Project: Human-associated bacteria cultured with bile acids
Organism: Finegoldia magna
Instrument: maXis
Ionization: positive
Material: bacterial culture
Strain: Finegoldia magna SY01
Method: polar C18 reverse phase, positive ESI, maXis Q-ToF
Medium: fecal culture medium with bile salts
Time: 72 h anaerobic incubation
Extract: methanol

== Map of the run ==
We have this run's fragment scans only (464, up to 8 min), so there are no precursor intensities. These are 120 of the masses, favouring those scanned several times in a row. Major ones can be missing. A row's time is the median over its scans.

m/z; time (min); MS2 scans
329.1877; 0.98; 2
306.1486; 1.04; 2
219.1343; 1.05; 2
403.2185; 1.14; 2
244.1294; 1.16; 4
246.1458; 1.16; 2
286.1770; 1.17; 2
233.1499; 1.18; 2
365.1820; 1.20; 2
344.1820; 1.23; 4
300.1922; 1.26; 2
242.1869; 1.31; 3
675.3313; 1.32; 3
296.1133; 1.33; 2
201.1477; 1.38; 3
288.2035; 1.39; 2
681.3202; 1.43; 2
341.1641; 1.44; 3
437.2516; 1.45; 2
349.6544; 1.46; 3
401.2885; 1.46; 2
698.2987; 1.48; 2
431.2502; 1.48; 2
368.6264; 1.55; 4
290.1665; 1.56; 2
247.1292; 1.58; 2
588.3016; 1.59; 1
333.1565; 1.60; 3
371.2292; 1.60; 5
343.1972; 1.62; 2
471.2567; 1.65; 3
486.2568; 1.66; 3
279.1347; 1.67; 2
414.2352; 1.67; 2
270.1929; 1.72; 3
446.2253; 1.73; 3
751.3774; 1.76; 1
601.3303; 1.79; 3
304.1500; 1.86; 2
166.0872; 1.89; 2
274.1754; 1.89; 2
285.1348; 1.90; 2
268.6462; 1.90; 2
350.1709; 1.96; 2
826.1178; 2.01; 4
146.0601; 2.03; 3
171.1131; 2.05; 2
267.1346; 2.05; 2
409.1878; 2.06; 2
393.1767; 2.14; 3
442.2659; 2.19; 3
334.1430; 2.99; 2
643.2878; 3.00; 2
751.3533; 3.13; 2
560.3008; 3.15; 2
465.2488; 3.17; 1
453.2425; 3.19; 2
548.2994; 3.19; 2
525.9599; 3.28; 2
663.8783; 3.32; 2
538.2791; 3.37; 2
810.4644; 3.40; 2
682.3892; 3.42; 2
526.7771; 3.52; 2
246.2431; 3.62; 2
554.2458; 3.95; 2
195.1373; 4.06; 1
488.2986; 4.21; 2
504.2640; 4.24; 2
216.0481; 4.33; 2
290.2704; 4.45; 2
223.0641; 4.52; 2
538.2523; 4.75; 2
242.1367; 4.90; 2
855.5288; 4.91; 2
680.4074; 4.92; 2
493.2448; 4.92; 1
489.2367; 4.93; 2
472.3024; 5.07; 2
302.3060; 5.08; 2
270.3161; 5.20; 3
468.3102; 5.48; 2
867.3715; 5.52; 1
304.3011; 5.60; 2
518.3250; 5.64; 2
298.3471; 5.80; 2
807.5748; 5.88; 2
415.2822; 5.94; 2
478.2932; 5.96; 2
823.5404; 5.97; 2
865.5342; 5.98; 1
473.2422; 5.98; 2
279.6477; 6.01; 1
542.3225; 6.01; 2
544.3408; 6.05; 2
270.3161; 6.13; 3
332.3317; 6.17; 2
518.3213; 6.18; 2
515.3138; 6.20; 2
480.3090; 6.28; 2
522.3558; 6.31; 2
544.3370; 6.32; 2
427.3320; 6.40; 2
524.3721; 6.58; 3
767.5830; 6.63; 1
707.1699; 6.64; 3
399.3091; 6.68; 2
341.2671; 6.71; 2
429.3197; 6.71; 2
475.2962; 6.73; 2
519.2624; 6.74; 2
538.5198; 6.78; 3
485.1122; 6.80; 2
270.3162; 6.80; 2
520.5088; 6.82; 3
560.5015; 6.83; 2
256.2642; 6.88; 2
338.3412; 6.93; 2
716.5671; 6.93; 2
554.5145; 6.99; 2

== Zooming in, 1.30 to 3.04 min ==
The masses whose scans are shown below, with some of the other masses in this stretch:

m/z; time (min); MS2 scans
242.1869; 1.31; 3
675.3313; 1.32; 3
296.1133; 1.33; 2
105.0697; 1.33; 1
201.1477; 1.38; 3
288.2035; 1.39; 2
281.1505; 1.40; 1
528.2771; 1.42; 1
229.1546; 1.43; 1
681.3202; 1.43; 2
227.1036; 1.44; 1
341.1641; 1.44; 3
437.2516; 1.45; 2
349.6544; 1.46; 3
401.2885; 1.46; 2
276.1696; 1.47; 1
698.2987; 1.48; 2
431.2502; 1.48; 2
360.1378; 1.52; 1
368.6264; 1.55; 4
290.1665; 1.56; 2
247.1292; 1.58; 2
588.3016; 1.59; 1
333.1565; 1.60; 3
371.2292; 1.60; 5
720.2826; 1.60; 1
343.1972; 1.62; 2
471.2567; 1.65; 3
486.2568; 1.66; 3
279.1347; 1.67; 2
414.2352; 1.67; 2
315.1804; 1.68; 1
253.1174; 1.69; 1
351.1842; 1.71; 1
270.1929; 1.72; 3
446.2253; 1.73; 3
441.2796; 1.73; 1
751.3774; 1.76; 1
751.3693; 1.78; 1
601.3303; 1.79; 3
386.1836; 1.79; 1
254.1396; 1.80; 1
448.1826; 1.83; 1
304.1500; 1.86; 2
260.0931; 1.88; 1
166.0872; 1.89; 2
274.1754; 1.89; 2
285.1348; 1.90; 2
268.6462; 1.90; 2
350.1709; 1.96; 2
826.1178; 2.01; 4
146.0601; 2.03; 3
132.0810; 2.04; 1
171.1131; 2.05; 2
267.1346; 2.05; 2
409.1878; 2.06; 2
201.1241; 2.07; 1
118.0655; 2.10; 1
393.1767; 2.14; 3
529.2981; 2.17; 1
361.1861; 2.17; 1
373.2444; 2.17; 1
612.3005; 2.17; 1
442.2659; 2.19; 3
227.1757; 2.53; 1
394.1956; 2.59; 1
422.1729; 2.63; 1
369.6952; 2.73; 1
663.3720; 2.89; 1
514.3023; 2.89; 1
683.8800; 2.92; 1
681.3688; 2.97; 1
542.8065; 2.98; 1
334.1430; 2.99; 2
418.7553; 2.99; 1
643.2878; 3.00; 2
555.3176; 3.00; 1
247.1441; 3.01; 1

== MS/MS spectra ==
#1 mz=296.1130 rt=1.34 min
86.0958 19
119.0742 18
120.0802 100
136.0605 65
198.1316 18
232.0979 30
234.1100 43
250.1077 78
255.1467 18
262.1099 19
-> Composition C14H18NO6+; not identified further. (p = 0.99).
Fragment ions:
  250.1077 C13H16NO4+ (loss of CH2O2)
  136.0605 C4H10NO4+
  120.0802 C8H10N+
  86.0958 C5H12N+

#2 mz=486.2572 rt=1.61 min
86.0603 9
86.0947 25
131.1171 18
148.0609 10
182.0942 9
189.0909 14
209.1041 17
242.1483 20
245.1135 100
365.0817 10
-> Tentative composition C21H36N5O8+. This scan alone may not settle the call. (p = 0.70).
Fragment ions:
  245.1135 C10H17N2O5+
  209.1041 C11H15NO3+•
  189.0909 C12H13O2+
  131.1171 C6H15N2O+
  86.0603 C4H8NO+

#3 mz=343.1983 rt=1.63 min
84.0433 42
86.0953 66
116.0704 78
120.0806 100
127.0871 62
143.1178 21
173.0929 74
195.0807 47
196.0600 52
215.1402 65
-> Tentative composition C15H27N4O5+. This scan alone may not settle the call. (p = 0.74).
Fragment ions:
  196.0600 C9H10NO4+
  143.1178 C7H15N2O+
  127.0871 C6H11N2O+
  120.0806 C8H10N+
  116.0704 C5H10NO2+

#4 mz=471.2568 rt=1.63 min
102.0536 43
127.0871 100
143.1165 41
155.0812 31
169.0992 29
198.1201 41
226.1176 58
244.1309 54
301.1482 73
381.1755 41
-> Ion C20H35N6O7+, likely [M+H]+ of C20H34N6O7; structure open. This scan alone may not settle the call. (p = 0.86).
Fragment ions:
  381.1755 C17H25N4O6+ (loss of C3H10N2O)
  226.1176 C10H16N3O3+
  155.0812 C7H11N2O2+
  127.0871 C6H11N2O+

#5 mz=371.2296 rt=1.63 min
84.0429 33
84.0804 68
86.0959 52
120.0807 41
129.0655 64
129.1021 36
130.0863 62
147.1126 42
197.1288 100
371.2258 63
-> Fragments with one fitting formula: 147.1126 C6H15N2O2+, 130.0863 C6H12NO2+, 129.1021 C6H13N2O+, 129.0655 C5H9N2O2+, 120.0807 C8H10N+, 86.0959 C5H12N+, 84.0804 C5H10N+. Commonly read as 120.0807 (phenylalanine immonium), 86.0959 (leucine or isoleucine immonium), 84.0804 (lysine or pipecolate immonium), though other structures fit.

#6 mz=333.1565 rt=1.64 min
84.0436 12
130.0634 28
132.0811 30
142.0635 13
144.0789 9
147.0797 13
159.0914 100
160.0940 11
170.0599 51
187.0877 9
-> Ion C16H21N4O4+, likely [M+H]+ of C16H20N4O4; structure open. This scan alone may not settle the call. (p = 0.86).
Fragment ions:
  170.0599 C11H8NO+
  159.0914 C10H11N2+
  147.0797 C10H11O+
  132.0811 C9H10N+
  84.0436 C4H6NO+
Chance of each structure for C16H20N4O4 [M+H]+:
  tryptophylglutamine, NC(=O)CCC(NC(=O)C(N)Cc1c[nH]c2ccccc12)C(=O)O 0.43
  other 0.57

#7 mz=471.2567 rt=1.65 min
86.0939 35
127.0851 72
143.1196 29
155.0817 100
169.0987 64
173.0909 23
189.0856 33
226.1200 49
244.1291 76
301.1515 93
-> Ion C20H35N6O7+, likely [M+H]+ of C20H34N6O7; structure open. This scan alone may not settle the call. (p = 0.86).
Fragment ions:
  244.1291 C10H18N3O4+
  155.0817 C7H11N2O2+

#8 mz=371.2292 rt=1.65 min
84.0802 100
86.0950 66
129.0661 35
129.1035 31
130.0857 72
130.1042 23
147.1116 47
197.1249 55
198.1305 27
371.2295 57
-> Tentative composition C17H31N4O5+.

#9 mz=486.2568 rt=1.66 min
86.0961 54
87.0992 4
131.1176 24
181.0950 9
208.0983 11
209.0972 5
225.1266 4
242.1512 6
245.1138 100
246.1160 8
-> Tentative composition C21H36N5O8+. (p = 0.82).
Fragment ions:
  245.1138 C10H17N2O5+
  225.1266 C16H17O+
  208.0983 C14H12N2+•
  131.1176 C6H15N2O+
  86.0961 C5H12N+

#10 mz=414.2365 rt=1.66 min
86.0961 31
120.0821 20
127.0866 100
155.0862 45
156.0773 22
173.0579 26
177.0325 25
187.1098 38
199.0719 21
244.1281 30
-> Tentative composition C18H32N5O6+. This scan alone may not settle the call. (p = 0.73).
Fragment ions:
  244.1281 C10H18N3O4+
  199.0719 C8H11N2O4+
  187.1098 C11H13N3+•
  173.0579 C9H7N3O+•
  156.0773 C6H10N3O2+
  155.0862 C12H11+
  127.0866 C6H11N2O+
  86.0961 C5H12N+

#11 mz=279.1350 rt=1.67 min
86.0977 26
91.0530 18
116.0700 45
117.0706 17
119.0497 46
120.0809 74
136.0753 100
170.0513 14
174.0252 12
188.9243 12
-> Tentative composition C14H19N2O4+. (p = 0.54).
Fragment ions:
  136.0753 C8H10NO+
  120.0809 C8H10N+
  119.0497 C8H7O+
  116.0700 C5H10NO2+

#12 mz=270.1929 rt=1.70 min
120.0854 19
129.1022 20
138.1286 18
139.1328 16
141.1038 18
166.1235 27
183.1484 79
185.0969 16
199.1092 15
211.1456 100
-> Tentative composition C12H24N5O2+. This scan alone may not settle the call.

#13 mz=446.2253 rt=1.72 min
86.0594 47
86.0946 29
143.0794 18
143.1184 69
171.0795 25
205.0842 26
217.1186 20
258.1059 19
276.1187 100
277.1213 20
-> Ion C18H32N5O8+, likely [M+H]+ of C18H31N5O8; structure open. This scan alone may not settle the call. (p = 0.85).
Fragment ions:
  276.1187 C10H18N3O6+
  217.1186 C9H17N2O4+
  205.0842 C10H11N3O2+•
  171.0795 C12H11O+
  143.1184 C7H15N2O+
  86.0594 C4H8NO+

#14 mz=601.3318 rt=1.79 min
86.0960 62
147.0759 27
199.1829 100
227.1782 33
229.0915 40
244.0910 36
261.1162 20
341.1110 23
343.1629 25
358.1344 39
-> Fragments with one fitting formula: 147.0759 C5H11N2O3+, 86.0960 C5H12N+. Commonly read as 86.0960 (leucine or isoleucine immonium), though other structures fit.

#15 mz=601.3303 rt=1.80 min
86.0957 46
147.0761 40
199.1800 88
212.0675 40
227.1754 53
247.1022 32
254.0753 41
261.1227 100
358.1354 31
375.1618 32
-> Fragments with one fitting formula: 147.0761 C5H11N2O3+, 86.0957 C5H12N+.

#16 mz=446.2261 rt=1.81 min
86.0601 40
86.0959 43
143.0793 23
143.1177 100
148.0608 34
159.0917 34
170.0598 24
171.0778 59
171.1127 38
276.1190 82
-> Ion C18H32N5O8+, likely [M+H]+ of C18H31N5O8; structure open. This scan alone may not settle the call. (p = 0.71).
Fragment ions:
  276.1190 C10H18N3O6+
  171.1127 C8H15N2O2+
  170.0598 C11H8NO+
  159.0917 C10H11N2+
  143.1177 C7H15N2O+
  86.0959 C5H12N+
  86.0601 C4H8NO+

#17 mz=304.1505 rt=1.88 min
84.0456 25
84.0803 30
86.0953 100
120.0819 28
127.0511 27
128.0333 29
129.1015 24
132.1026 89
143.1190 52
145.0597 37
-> Tentative composition C12H22N3O6+.

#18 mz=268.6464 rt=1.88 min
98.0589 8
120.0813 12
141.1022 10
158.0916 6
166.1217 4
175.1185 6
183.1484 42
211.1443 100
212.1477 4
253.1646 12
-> No confident match or formula.

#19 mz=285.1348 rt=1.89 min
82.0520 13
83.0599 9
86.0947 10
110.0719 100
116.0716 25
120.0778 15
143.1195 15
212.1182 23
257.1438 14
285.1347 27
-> Ion C15H17N4O2+, likely [M+H]+ of C15H16N4O2; structure open. (p = 0.76).
Fragment ions:
  285.1347 C15H17N4O2+ (precursor)
  212.1182 C13H14N3+ (loss of C2H3NO2)
  110.0719 C5H8N3+
  83.0599 C4H7N2+
Chance of each structure for C15H16N4O2 [M+H]+:
  CYCLO(-HIS-PHE), O=C1NC(Cc2cnc[nH]2)C(=O)NC1Cc1ccccc1 0.44
  other 0.56

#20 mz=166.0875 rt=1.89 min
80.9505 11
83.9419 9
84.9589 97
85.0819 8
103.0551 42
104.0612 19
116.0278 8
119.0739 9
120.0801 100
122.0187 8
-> Fragments with one fitting formula: 120.0801 C8H10N+. Commonly read as 120.0801 (phenylalanine immonium), though other structures fit.

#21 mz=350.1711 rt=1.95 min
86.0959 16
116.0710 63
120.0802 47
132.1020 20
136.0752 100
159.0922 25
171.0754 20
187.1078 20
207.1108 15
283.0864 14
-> Tentatively Tyr-Ala-Pro, CC(NC(=O)C(N)Cc1ccc(O)cc1)C(=O)N1CCCC1C(=O)O or a related isomer (C17H23N3O5, [M+H]+). (p = 0.51).
Fragment ions:
  187.1078 C8H15N2O3+
  171.0754 C7H11N2O3+
  159.0922 C10H11N2+
  136.0752 C8H10NO+
  132.1020 C6H14NO2+
  120.0802 C8H10N+
  116.0710 C5H10NO2+
  86.0959 C5H12N+
Chance of each structure for C17H23N3O5 [M+H]+:
  Tyr-Ala-Pro, CC(NC(=O)C(N)Cc1ccc(O)cc1)C(=O)N1CCCC1C(=O)O 0.36
  Ala-Tyr-Pro, CC(N)C(=O)NC(Cc1ccc(O)cc1)C(=O)N1CCCC1C(=O)O 0.05
  Ser-Phe-Pro, NC(CO)C(=O)NC(Cc1ccccc1)C(=O)N1CCCC1C(=O)O 0.04
  other 0.55

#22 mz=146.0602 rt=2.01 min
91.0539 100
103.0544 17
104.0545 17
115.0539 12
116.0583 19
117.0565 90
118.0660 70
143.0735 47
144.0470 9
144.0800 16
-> Composition C9H8NO+; not identified further. This scan alone may not settle the call. (p = 0.98).
Fragment ions:
  117.0565 C8H7N+•
  103.0544 C8H7+ (loss of HNCO)
  91.0539 C7H7+ (loss of C2HNO)

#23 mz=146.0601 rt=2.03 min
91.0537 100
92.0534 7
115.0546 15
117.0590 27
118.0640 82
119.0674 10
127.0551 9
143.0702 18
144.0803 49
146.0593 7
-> Composition C9H8NO+; not identified further. This scan alone may not settle the call. (p = 0.98).
Fragment ions:
  146.0593 C9H8NO+ (precursor)
  118.0640 C8H8N+ (loss of CO)
  91.0537 C7H7+ (loss of C2HNO)

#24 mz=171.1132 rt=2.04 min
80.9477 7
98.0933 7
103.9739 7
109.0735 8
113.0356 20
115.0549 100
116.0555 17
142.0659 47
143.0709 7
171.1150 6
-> Tentative composition C8H15N2O2+. Some main peaks are unassigned, so the spectrum may be mixed.

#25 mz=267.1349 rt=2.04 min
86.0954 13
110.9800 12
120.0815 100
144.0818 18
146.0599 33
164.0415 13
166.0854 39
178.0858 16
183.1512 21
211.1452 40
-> Ion C13H19N2O4+, likely [M+H]+ of C13H18N2O4; structure open. (p = 0.77). Likely class: Carboxylic acids and derivatives. This scan alone may not settle the call.
Fragment ions:
  178.0858 C10H12NO2+ (loss of C3H7NO2)
  166.0854 C9H12NO2+
  146.0599 C9H8NO+
  120.0815 C8H10N+
  86.0954 C5H12N+

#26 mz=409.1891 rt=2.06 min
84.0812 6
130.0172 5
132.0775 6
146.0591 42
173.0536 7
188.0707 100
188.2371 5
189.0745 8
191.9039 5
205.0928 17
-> Ion C22H25N4O4+, likely [M+H]+ of C22H24N4O4; structure open. This scan alone may not settle the call. (p = 0.77).
Fragment ions:
  205.0928 C6H13N4O4+
  188.0707 C11H10NO2+
  146.0591 C9H8NO+
  84.0812 C5H10N+

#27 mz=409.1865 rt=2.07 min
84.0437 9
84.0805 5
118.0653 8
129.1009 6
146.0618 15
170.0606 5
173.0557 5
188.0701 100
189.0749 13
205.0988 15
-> Ion C22H25N4O4+, likely [M+H]+ of C22H24N4O4; structure open. (p = 0.87).
Fragment ions:
  188.0701 C11H10NO2+
  173.0557 C6H9N2O4+
  170.0606 C11H8NO+
  118.0653 C8H8N+
  84.0805 C5H10N+
  84.0437 C4H6NO+

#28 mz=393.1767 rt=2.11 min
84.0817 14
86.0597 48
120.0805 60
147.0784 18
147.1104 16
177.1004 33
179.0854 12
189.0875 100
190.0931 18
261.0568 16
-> Tentative composition C21H26N2NaO4+. This scan alone may not settle the call. (p = 0.72).
Fragment ions:
  179.0854 C14H11+
  177.1004 C8H14N2NaO+
  147.0784 C8H12NaO+
  120.0805 C8H10N+
  86.0597 C4H8NO+

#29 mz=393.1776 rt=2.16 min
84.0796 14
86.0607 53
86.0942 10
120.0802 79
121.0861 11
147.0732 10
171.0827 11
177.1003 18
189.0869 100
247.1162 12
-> Tentative composition C18H25N4O6+. This scan alone may not settle the call. (p = 0.79).
Fragment ions:
  189.0869 C7H13N2O4+
  120.0802 C8H10N+
  86.0607 C4H8NO+

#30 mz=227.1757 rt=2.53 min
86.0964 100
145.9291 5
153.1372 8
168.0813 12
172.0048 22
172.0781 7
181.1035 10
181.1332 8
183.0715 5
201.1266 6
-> Composition C12H23N2O2+; not identified further. (p = 0.91).
Fragment ions:
  181.1332 C10H17N2O+ (loss of C2H6O)
  86.0964 C5H12N+
Chance of each structure for C12H22N2O2 [M+H]+:
  Crotetamide, CC=CC(=O)N(CC)C(CC)C(=O)N(C)C 0.38
  other 0.62

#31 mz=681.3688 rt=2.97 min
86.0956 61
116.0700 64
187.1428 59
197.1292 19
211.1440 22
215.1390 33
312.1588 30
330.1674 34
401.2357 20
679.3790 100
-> Fragments with one fitting formula: 116.0700 C5H10NO2+, 86.0956 C5H12N+. Commonly read as 86.0956 (leucine or isoleucine immonium), though other structures fit.

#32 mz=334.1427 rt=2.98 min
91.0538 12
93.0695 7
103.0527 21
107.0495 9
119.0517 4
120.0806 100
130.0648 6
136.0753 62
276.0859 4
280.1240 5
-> Ion C21H20NO3+, likely [M+H]+ of C21H19NO3; structure open. This scan alone may not settle the call. (p = 0.79).
Fragment ions:
  136.0753 C8H10NO+
  130.0648 C9H8N+
  120.0806 C8H10N+
  107.0495 C7H7O+
  93.0695 C7H9+
  91.0538 C7H7+
Chance of each structure for C21H19NO3 [M+H]+:
  CC(=O)NC(Cc1ccccc1)C(=O)Oc1ccc2ccccc2c1 0.34
  2-[(2-naphthalen-2-ylacetyl)amino]-3-phenylpropanoic acid, O=C(Cc1ccc2ccccc2c1)NC(Cc1ccccc1)C(=O)O 0.04
  other 0.62

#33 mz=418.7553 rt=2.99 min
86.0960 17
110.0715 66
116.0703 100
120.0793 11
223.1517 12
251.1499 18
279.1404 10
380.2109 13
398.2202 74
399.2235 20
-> Fragments with one fitting formula: 116.0703 C5H10NO2+, 86.0960 C5H12N+. Commonly read as 86.0960 (leucine or isoleucine immonium), though other structures fit.

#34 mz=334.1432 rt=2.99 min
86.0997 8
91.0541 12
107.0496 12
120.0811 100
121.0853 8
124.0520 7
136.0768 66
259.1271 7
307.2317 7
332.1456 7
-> Ion C21H20NO3+, likely [M+H]+ of C21H19NO3; structure open. (p = 0.87).
Fragment ions:
  120.0811 C8H10N+
  107.0496 C7H7O+
  91.0541 C7H7+
Chance of each structure for C21H19NO3 [M+H]+:
  CC(=O)NC(Cc1ccccc1)C(=O)Oc1ccc2ccccc2c1 0.47
  2-[(2-naphthalen-2-ylacetyl)amino]-3-phenylpropanoic acid, O=C(Cc1ccc2ccccc2c1)NC(Cc1ccccc1)C(=O)O 0.03
  other 0.50

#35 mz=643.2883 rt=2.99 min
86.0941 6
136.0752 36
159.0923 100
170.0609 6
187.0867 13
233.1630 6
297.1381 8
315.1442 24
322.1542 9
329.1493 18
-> Tentative composition C34H39N6O7+. (p = 0.82).
Fragment ions:
  322.1542 C19H20N3O2+
  297.1381 C21H17N2+
  187.0867 C11H11N2O+
  159.0923 C10H11N2+
  136.0752 C8H10NO+
Chance of each structure for C34H38N6O7 [M+H]+:
  NC(=O)CCC(N)C(=O)NC(Cc1c[nH]c2ccccc12)C(=O)NC(Cc1ccc(O)cc1)C(=O)NC(Cc1ccccc1)C(=O)O (in silico) 0.10
  NC(=O)CCC(NC(=O)C(N)Cc1c[nH]c2ccccc12)C(=O)NC(Cc1ccc(O)cc1)C(=O)NC(Cc1ccccc1)C(=O)O (in silico) 0.04
  other 0.86

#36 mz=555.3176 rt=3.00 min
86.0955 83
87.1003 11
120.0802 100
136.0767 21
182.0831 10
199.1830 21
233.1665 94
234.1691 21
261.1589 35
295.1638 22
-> Tentative composition C30H43N4O6+. This scan alone may not settle the call. (p = 0.80).
Fragment ions:
  295.1638 C15H23N2O4+
  261.1589 C15H21N2O2+
  120.0802 C8H10N+
  86.0955 C5H12N+

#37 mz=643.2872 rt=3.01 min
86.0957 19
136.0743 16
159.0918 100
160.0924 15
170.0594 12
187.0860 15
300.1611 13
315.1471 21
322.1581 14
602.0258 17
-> Tentative composition C34H39N6O7+. (p = 0.82).
Fragment ions:
  322.1581 C24H20N+
  300.1611 C21H20N2+•
  187.0860 C11H11N2O+
  170.0594 C11H8NO+
  159.0918 C10H11N2+
  136.0743 C6H8N4+•
  86.0957 C5H12N+
Chance of each structure for C34H38N6O7 [M+H]+:
  Gln-Phe-Trp-Tyr, NC(=O)CCC(N)C(=O)NC(Cc1ccccc1)C(=O)NC(Cc1c[nH]c2ccccc12)C(=O)NC(Cc1ccc(O)cc1)C(=O)O 0.14
  NC(=O)CCC(N)C(=O)NC(Cc1c[nH]c2ccccc12)C(=O)NC(Cc1ccc(O)cc1)C(=O)NC(Cc1ccccc1)C(=O)O (in silico) 0.04
  other 0.82

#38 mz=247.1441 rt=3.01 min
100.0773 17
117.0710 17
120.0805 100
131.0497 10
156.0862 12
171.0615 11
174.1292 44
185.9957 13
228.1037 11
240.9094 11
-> Tentative composition C14H19N2O2+.

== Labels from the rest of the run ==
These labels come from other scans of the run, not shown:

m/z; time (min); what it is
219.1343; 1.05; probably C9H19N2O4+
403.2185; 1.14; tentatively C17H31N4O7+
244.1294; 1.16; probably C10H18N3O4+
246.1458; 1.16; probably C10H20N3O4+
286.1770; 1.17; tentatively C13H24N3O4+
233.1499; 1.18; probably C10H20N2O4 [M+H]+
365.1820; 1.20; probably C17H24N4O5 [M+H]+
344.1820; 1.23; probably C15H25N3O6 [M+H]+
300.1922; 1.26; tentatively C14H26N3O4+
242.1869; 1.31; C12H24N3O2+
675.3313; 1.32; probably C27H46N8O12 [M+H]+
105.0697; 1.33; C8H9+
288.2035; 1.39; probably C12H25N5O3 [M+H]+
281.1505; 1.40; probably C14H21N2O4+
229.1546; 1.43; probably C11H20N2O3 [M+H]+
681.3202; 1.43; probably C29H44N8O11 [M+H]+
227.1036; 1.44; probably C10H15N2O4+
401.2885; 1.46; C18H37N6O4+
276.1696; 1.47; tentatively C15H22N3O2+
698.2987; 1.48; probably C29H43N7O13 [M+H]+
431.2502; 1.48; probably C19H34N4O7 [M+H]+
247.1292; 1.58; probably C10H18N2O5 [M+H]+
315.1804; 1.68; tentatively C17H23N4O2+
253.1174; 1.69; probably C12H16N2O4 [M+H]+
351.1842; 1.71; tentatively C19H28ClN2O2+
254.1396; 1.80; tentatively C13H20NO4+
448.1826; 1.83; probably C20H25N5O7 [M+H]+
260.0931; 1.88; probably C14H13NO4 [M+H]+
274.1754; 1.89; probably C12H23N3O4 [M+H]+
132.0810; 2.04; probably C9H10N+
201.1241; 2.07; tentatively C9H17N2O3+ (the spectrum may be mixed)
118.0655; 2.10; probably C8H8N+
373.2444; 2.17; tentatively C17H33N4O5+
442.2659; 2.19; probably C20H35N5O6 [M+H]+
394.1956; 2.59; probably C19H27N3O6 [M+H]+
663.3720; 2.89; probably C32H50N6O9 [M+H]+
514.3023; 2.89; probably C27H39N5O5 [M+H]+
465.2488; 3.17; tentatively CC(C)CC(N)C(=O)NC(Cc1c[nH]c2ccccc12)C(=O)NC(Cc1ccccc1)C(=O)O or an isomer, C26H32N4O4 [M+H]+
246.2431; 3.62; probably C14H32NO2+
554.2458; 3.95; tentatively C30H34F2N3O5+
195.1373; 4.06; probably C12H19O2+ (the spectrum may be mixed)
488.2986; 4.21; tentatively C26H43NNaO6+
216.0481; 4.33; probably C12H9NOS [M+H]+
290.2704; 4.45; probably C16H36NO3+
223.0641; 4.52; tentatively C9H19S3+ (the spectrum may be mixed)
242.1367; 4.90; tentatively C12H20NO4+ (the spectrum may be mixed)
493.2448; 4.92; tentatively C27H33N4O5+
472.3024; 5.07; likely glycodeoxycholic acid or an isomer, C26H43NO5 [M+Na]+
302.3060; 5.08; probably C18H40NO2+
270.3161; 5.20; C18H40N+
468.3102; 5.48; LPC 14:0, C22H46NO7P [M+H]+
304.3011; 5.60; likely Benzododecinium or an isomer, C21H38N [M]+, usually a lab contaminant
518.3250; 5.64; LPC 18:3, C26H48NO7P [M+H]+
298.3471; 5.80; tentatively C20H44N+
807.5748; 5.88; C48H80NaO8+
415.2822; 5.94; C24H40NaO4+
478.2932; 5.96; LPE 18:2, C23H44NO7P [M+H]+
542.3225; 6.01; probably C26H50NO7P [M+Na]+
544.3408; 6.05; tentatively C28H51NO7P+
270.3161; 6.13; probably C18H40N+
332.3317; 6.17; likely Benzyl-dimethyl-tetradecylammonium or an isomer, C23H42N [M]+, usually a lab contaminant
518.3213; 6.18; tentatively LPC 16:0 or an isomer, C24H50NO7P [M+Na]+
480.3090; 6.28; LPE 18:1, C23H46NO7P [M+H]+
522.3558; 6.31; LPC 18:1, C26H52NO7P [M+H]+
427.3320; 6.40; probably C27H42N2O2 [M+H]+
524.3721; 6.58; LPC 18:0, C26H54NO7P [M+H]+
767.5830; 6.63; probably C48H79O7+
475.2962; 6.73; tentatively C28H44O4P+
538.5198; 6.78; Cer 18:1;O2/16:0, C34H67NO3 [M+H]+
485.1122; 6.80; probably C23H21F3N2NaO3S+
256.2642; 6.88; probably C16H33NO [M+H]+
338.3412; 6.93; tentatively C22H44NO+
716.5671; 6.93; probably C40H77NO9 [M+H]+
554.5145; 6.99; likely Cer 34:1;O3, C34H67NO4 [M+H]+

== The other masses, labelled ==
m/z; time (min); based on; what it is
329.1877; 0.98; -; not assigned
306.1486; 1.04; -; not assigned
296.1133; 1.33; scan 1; C14H18NO6+
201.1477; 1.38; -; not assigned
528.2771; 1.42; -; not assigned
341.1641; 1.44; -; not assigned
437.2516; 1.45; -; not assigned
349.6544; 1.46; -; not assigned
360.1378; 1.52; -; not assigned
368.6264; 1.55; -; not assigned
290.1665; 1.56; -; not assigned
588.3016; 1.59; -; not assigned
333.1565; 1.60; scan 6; probably C16H20N4O4 [M+H]+
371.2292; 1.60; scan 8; tentatively C17H31N4O5+
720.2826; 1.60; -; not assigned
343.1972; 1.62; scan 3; tentatively C15H27N4O5+
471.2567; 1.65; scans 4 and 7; probably C20H34N6O7 [M+H]+
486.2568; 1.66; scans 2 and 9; tentatively C21H36N5O8+
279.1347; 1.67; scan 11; tentatively C14H19N2O4+
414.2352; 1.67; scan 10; tentatively C18H32N5O6+
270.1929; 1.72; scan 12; tentatively C12H24N5O2+
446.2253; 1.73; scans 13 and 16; probably C18H31N5O8 [M+H]+
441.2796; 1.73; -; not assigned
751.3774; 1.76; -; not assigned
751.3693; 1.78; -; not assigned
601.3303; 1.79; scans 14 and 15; not assigned
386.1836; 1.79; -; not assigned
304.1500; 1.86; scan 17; tentatively C12H22N3O6+
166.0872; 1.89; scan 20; not assigned
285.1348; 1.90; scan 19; probably C15H16N4O2 [M+H]+
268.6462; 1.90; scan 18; not assigned
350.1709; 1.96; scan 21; tentatively Tyr-Ala-Pro or an isomer, C17H23N3O5 [M+H]+
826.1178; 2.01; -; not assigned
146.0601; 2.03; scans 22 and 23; probably C9H8NO+
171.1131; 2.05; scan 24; tentatively C8H15N2O2+ (the spectrum may be mixed)
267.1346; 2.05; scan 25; probably C13H18N2O4 [M+H]+
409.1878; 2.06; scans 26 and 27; probably C22H24N4O4 [M+H]+
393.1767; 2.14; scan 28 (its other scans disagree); tentatively C21H26N2NaO4+
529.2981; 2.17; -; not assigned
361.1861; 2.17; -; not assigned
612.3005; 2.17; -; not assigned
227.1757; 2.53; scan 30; C12H23N2O2+
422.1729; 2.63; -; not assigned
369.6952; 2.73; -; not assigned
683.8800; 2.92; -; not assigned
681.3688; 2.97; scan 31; not assigned
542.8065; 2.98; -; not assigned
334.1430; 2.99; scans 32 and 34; probably C21H19NO3 [M+H]+
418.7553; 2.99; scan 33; not assigned
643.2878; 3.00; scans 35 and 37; tentatively C34H39N6O7+
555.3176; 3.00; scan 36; tentatively C30H43N4O6+
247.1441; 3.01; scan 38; tentatively C14H19N2O2+
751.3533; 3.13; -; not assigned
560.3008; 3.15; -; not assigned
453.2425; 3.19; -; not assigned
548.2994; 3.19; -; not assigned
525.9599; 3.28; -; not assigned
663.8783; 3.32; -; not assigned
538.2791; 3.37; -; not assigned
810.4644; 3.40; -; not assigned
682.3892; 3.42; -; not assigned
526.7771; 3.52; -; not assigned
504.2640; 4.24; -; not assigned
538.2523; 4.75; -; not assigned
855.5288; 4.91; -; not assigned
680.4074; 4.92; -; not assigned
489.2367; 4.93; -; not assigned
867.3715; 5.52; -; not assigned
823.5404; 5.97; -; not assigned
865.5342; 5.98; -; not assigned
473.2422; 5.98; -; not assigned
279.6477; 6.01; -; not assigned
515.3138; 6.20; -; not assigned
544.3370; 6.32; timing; probably [M+Na]+ of the molecule that gives 522.3558 (LPC 18:1)
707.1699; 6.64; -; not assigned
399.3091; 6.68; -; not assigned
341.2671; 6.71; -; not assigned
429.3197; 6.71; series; probably a PEG-type polymer or detergent, one of a series 44.026 Da apart in neutral mass
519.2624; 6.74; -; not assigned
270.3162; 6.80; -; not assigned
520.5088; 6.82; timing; probably [M+H-H2O]+ of the molecule that gives 538.5198 (Cer 18:1;O2/16:0)
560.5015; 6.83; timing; probably [M+Na]+ of the molecule that gives 538.5198 (Cer 18:1;O2/16:0)

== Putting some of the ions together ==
- At 6.31 min, 2 masses probably come from one molecule, LPC 18:1 (C26H52NO7P): 522.3558 [M+H]+ and 544.3370 [M+Na]+.
- At 6.78 min, 3 masses probably come from one molecule, Cer 18:1;O2/16:0 (C34H67NO3): 538.5198 [M+H]+, 560.5015 [M+Na]+ and 520.5088 [M+H-H2O]+.